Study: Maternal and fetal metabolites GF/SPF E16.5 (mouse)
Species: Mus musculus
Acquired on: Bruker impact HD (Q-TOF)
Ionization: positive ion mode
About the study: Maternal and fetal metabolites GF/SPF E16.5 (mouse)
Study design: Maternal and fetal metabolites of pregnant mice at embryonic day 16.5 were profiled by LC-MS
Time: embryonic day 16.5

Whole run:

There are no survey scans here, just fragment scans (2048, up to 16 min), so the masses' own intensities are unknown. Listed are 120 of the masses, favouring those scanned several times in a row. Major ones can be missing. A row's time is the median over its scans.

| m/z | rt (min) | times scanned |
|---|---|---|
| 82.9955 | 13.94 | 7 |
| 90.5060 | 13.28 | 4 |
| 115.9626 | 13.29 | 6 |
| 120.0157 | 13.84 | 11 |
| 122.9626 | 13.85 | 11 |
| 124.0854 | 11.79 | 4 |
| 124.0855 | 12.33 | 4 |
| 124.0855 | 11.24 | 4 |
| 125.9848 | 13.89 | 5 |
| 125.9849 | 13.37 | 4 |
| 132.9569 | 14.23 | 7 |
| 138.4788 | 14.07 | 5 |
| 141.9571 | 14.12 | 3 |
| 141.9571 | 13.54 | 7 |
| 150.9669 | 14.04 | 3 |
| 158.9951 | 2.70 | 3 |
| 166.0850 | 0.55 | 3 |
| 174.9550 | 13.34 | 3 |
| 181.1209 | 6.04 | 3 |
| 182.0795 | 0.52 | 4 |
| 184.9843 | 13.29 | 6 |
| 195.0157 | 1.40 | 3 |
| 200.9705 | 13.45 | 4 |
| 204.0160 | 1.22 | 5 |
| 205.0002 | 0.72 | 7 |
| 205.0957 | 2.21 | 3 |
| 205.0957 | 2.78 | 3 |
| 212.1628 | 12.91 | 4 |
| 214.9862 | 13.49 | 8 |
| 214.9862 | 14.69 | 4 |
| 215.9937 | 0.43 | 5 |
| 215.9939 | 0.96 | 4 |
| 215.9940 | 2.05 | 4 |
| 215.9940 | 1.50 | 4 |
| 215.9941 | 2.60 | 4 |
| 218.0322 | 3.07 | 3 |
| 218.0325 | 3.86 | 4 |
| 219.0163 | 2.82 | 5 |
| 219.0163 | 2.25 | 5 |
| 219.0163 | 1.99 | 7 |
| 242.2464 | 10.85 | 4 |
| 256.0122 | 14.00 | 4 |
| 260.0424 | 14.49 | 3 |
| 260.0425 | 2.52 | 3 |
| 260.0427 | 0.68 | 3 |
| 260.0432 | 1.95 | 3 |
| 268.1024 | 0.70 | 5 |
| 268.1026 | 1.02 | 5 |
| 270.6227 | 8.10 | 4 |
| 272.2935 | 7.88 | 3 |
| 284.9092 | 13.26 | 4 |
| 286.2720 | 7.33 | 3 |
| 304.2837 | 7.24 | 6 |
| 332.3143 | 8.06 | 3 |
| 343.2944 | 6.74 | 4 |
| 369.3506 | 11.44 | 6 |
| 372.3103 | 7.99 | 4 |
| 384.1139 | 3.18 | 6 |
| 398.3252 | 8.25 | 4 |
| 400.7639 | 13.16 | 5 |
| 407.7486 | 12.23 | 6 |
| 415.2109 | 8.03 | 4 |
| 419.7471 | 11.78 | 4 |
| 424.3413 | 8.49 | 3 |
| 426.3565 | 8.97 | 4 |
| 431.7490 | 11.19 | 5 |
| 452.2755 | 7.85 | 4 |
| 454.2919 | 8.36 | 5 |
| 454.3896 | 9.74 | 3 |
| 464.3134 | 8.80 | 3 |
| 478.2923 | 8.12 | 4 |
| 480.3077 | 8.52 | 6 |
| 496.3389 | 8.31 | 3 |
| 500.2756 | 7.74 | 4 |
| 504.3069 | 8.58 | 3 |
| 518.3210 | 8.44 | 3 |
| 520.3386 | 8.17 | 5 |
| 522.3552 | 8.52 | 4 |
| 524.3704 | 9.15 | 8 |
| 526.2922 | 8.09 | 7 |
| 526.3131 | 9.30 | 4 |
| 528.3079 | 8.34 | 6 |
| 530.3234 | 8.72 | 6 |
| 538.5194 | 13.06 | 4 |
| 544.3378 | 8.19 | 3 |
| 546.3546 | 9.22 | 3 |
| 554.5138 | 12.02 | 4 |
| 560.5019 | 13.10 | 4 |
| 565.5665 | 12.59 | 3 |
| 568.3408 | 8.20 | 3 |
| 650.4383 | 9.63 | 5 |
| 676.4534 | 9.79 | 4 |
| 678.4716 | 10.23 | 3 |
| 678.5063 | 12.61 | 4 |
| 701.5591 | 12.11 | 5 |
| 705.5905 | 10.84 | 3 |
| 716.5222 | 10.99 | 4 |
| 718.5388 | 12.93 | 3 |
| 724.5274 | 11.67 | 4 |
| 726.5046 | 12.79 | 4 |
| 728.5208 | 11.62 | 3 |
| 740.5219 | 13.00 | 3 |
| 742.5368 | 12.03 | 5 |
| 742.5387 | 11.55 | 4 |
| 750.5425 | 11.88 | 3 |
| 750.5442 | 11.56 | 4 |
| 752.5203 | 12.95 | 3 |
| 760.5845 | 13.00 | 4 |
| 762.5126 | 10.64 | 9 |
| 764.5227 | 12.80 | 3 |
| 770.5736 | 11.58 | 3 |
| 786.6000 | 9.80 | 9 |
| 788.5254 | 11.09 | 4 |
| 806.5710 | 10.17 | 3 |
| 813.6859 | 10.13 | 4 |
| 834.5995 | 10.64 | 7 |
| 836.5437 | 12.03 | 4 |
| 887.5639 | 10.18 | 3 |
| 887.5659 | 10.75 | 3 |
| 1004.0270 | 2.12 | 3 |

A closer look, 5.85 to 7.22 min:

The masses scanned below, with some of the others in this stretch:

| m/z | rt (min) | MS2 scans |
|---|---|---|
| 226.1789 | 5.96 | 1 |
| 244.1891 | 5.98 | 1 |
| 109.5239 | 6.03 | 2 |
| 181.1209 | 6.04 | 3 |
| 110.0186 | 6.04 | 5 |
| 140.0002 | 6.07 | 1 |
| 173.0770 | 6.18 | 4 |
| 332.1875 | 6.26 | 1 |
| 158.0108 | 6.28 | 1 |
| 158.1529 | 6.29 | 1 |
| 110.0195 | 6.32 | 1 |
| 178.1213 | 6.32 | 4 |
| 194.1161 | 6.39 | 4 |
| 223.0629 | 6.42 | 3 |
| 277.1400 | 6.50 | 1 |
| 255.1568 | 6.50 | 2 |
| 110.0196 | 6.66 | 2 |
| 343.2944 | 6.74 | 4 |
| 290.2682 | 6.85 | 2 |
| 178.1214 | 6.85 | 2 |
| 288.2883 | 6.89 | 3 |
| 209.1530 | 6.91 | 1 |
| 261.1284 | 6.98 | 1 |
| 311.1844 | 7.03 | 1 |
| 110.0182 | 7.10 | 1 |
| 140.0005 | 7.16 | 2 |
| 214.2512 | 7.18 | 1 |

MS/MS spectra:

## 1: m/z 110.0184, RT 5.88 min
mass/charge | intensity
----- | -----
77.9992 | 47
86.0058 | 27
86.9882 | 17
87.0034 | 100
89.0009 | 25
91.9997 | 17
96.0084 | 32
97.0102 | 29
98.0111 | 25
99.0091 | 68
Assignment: Likely inorganic or metal-containing ion.

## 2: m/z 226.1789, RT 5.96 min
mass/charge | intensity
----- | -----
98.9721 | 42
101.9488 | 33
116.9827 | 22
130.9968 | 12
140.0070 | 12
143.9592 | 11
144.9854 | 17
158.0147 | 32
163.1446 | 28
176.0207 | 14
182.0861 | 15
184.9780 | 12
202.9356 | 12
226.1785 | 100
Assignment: No annotation.

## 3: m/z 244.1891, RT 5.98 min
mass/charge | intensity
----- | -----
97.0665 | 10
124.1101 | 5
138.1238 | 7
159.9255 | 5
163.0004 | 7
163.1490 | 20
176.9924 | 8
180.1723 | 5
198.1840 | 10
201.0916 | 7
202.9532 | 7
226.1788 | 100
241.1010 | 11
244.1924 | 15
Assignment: Ion C13H26NO3+, likely [M+H]+ of C13H25NO3; structure open. A better scan would help confirm this.
Assigned peaks: m/z 198.1840 C12H24NO+ loss of CH2O2 | m/z 226.1788 C13H24NO2+ loss of H2O | m/z 244.1924 C13H26NO3+ (precursor)

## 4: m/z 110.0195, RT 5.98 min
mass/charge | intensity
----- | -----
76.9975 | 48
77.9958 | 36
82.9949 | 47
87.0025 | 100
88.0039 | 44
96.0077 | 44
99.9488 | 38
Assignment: Likely inorganic or metal-containing ion. A better scan would help confirm this.

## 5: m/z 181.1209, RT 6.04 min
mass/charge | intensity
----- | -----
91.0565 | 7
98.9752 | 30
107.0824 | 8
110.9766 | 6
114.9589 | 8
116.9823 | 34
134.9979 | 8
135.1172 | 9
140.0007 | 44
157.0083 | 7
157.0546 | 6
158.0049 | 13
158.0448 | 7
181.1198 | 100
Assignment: No annotation.

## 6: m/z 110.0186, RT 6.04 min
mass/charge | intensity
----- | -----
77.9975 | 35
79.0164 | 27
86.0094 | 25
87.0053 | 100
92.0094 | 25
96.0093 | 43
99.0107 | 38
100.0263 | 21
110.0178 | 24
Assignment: Likely inorganic or metal-containing ion.

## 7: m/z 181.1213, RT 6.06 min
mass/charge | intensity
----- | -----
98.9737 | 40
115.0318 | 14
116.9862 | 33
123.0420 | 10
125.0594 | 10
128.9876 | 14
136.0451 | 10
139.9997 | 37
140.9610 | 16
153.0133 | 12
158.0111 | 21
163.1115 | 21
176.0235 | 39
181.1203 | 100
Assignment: Ion formula C11H17O2+; adduct and structure open. A better scan would help confirm this. Some main peaks are unassigned, so the spectrum may be mixed.

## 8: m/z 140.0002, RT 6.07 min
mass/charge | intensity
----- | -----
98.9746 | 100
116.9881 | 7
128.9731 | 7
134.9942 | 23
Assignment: Ion formula probably C2H6NO4S+. The call may need more than this one scan.
Assigned peaks: m/z 98.9746 H3O4S+ loss of C2H3N

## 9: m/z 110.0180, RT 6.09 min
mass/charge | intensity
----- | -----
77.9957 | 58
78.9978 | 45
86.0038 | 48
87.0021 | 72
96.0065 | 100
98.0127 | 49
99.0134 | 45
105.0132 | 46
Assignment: Likely inorganic or metal-containing ion.

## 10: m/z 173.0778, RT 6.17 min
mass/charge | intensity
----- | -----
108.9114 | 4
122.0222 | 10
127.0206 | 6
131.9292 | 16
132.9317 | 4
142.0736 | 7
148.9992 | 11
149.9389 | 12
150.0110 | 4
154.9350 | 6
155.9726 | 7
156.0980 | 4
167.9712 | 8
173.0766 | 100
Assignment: Ion formula probably C6H14NaO4+. The call may need more than this one scan.

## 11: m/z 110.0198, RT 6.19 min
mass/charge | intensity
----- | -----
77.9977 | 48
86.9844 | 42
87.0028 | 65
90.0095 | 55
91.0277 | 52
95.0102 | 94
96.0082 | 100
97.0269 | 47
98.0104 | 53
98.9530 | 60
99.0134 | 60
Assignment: Likely inorganic or metal-containing ion. A better scan would help confirm this.

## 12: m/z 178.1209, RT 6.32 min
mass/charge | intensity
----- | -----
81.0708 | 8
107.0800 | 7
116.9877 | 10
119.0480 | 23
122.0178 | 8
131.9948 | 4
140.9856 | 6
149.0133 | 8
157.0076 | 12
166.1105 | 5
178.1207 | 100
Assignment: Losses from the precursor: C3H9N to 119.0480.

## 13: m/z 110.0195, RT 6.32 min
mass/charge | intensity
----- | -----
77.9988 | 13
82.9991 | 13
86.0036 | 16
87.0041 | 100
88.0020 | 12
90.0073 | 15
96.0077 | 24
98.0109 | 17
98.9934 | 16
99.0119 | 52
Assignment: Likely inorganic or metal-containing ion.

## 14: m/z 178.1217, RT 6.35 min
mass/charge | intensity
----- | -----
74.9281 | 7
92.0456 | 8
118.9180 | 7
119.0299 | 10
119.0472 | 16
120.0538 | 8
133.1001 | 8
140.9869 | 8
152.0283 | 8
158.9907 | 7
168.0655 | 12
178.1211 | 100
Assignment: Ion formula probably C11H16NO+. A better scan would help confirm this.

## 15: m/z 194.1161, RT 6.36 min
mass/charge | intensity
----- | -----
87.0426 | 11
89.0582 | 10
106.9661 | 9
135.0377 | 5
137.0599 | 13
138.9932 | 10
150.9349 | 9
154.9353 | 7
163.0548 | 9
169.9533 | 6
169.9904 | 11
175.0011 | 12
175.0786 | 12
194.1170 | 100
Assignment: Ion formula probably C11H16NO2+. A better scan would help confirm this.

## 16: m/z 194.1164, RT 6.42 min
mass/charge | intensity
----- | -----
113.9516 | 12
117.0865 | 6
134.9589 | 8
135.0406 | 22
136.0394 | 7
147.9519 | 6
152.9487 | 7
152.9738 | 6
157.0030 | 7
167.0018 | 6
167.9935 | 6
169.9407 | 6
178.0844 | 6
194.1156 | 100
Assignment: Ion formula probably C11H16NO2+. A better scan would help confirm this.

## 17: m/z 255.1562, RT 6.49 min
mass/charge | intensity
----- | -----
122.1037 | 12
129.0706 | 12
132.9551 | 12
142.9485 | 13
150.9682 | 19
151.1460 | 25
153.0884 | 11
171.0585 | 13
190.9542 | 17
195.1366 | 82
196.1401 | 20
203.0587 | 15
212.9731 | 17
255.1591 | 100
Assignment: No annotation.

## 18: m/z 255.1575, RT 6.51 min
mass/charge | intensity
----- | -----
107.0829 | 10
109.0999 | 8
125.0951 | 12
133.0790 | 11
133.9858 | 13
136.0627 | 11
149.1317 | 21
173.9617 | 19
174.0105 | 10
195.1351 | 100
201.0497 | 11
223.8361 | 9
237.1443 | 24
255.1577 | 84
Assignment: Ion formula C12H24NaO4+; adduct and structure open.
Assigned peaks: m/z 109.0999 C8H13+ | m/z 125.0951 C8H13O+ | m/z 149.1317 C11H17+ | m/z 195.1351 C10H20NaO2+ loss of C2H4O2 | m/z 237.1443 C12H22NaO3+ loss of H2O | m/z 255.1577 C12H24NaO4+ (precursor)

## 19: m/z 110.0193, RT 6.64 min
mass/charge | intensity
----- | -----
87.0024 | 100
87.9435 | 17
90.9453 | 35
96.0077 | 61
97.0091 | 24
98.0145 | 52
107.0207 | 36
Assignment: Likely inorganic or metal-containing ion. A better scan would help confirm this.

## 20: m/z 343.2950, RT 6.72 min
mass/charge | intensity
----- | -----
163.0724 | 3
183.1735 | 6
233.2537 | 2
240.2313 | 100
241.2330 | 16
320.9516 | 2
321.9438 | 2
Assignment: Ion formula probably C19H39N2O3+. A better scan would help confirm this.
Assigned peaks: m/z 183.1735 C12H23O+ loss of C7H16N2O2 | m/z 240.2313 C15H30NO+ loss of C4H9NO2

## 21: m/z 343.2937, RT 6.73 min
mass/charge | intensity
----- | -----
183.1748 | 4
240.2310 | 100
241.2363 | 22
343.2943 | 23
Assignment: Ion formula C19H39N2O3+; adduct and structure open. Likely class: Carboxylic acids and derivatives.
Assigned peaks: m/z 240.2310 C15H30NO+ loss of C4H9NO2 | m/z 343.2943 C19H39N2O3+ (precursor)

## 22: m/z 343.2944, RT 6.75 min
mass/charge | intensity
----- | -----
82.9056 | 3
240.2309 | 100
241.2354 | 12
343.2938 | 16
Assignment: Ion formula probably C19H39N2O3+. A better scan would help confirm this.
Assigned peaks: m/z 240.2309 C15H30NO+ loss of C4H9NO2 | m/z 343.2938 C19H39N2O3+ (precursor)

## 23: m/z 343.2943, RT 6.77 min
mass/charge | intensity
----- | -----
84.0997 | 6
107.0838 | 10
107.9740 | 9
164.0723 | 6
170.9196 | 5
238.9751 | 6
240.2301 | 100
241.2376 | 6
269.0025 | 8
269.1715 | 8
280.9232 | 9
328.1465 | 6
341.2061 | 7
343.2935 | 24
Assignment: Ion formula probably C19H39N2O3+.
Assigned peaks: m/z 240.2301 C15H30NO+ loss of C4H9NO2 | m/z 343.2935 C19H39N2O3+ (precursor)

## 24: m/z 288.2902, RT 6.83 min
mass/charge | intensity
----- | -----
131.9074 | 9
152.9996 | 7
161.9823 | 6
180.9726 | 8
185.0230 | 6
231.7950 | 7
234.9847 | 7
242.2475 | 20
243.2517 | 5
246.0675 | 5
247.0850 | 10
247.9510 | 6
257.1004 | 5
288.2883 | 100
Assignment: Ion formula C17H38NO2+; adduct and structure open.

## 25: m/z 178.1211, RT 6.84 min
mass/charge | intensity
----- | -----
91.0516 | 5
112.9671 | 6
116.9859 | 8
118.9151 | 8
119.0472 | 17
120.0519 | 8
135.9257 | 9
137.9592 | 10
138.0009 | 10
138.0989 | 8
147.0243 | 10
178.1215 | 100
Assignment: Ion formula probably C11H16NO+. A better scan would help confirm this.

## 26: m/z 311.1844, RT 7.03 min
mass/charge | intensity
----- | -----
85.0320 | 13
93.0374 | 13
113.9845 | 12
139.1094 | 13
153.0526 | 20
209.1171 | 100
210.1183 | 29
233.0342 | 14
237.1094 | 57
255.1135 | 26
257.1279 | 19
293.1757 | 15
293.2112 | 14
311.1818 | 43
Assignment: Ion formula probably C17H27O5+. Some main peaks are unassigned, so the spectrum may be mixed.

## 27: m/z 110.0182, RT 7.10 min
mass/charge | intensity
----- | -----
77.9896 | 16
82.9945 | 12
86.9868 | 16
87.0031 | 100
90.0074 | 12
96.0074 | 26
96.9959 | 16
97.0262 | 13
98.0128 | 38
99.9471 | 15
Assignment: Likely inorganic or metal-containing ion. A better scan would help confirm this.

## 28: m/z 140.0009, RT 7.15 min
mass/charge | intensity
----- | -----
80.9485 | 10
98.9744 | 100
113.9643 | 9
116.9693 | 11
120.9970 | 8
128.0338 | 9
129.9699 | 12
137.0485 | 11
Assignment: Tentative formulas, best first: C5H3ClN3+ 0.19.

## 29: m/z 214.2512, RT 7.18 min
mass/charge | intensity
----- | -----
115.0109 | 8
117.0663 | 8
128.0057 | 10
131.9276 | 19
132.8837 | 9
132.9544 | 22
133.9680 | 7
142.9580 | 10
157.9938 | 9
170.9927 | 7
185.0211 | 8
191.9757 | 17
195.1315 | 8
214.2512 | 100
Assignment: Ion formula probably C14H32N+. A better scan would help confirm this.

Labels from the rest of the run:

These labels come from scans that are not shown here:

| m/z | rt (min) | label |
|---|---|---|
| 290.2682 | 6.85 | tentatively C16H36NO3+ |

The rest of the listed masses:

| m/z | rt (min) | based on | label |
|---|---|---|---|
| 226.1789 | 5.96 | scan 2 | unassigned |
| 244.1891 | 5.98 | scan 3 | probably C13H25NO3 [M+H]+ |
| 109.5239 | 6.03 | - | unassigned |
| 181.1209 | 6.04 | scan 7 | probably C11H17O2+ (the spectrum may be mixed) |
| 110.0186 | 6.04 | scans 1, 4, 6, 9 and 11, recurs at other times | probably an inorganic or metal-containing ion (perhaps background, or a peak's tail) |
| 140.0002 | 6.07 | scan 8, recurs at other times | tentatively C2H6NO4S+ (perhaps background, or a peak's tail) |
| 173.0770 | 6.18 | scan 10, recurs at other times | tentatively C6H14NaO4+ (perhaps background, or a peak's tail) |
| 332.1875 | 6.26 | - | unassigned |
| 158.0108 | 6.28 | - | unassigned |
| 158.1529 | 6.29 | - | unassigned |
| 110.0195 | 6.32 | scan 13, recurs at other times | probably an inorganic or metal-containing ion (perhaps background, or a peak's tail) |
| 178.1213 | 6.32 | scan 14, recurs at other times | tentatively C11H16NO+ (perhaps background, or a peak's tail) |
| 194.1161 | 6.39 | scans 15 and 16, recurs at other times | tentatively C11H16NO2+ (perhaps background, or a peak's tail) |
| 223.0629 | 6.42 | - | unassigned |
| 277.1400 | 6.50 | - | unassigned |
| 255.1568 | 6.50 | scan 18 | C12H24NaO4+ |
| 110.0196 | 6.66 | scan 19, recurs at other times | probably an inorganic or metal-containing ion (perhaps background, or a peak's tail) |
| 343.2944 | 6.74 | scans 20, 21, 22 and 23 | tentatively C19H39N2O3+ |
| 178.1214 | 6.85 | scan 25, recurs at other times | tentatively C11H16NO+ (perhaps background, or a peak's tail) |
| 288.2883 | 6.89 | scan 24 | probably C17H38NO2+ |
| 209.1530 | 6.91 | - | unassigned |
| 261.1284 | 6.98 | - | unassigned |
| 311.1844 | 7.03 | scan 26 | tentatively C17H27O5+ (the spectrum may be mixed) |
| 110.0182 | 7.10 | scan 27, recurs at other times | probably an inorganic or metal-containing ion (perhaps background, or a peak's tail) |
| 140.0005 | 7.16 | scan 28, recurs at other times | unassigned (perhaps background, or a peak's tail) |
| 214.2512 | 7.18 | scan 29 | tentatively C14H32N+ |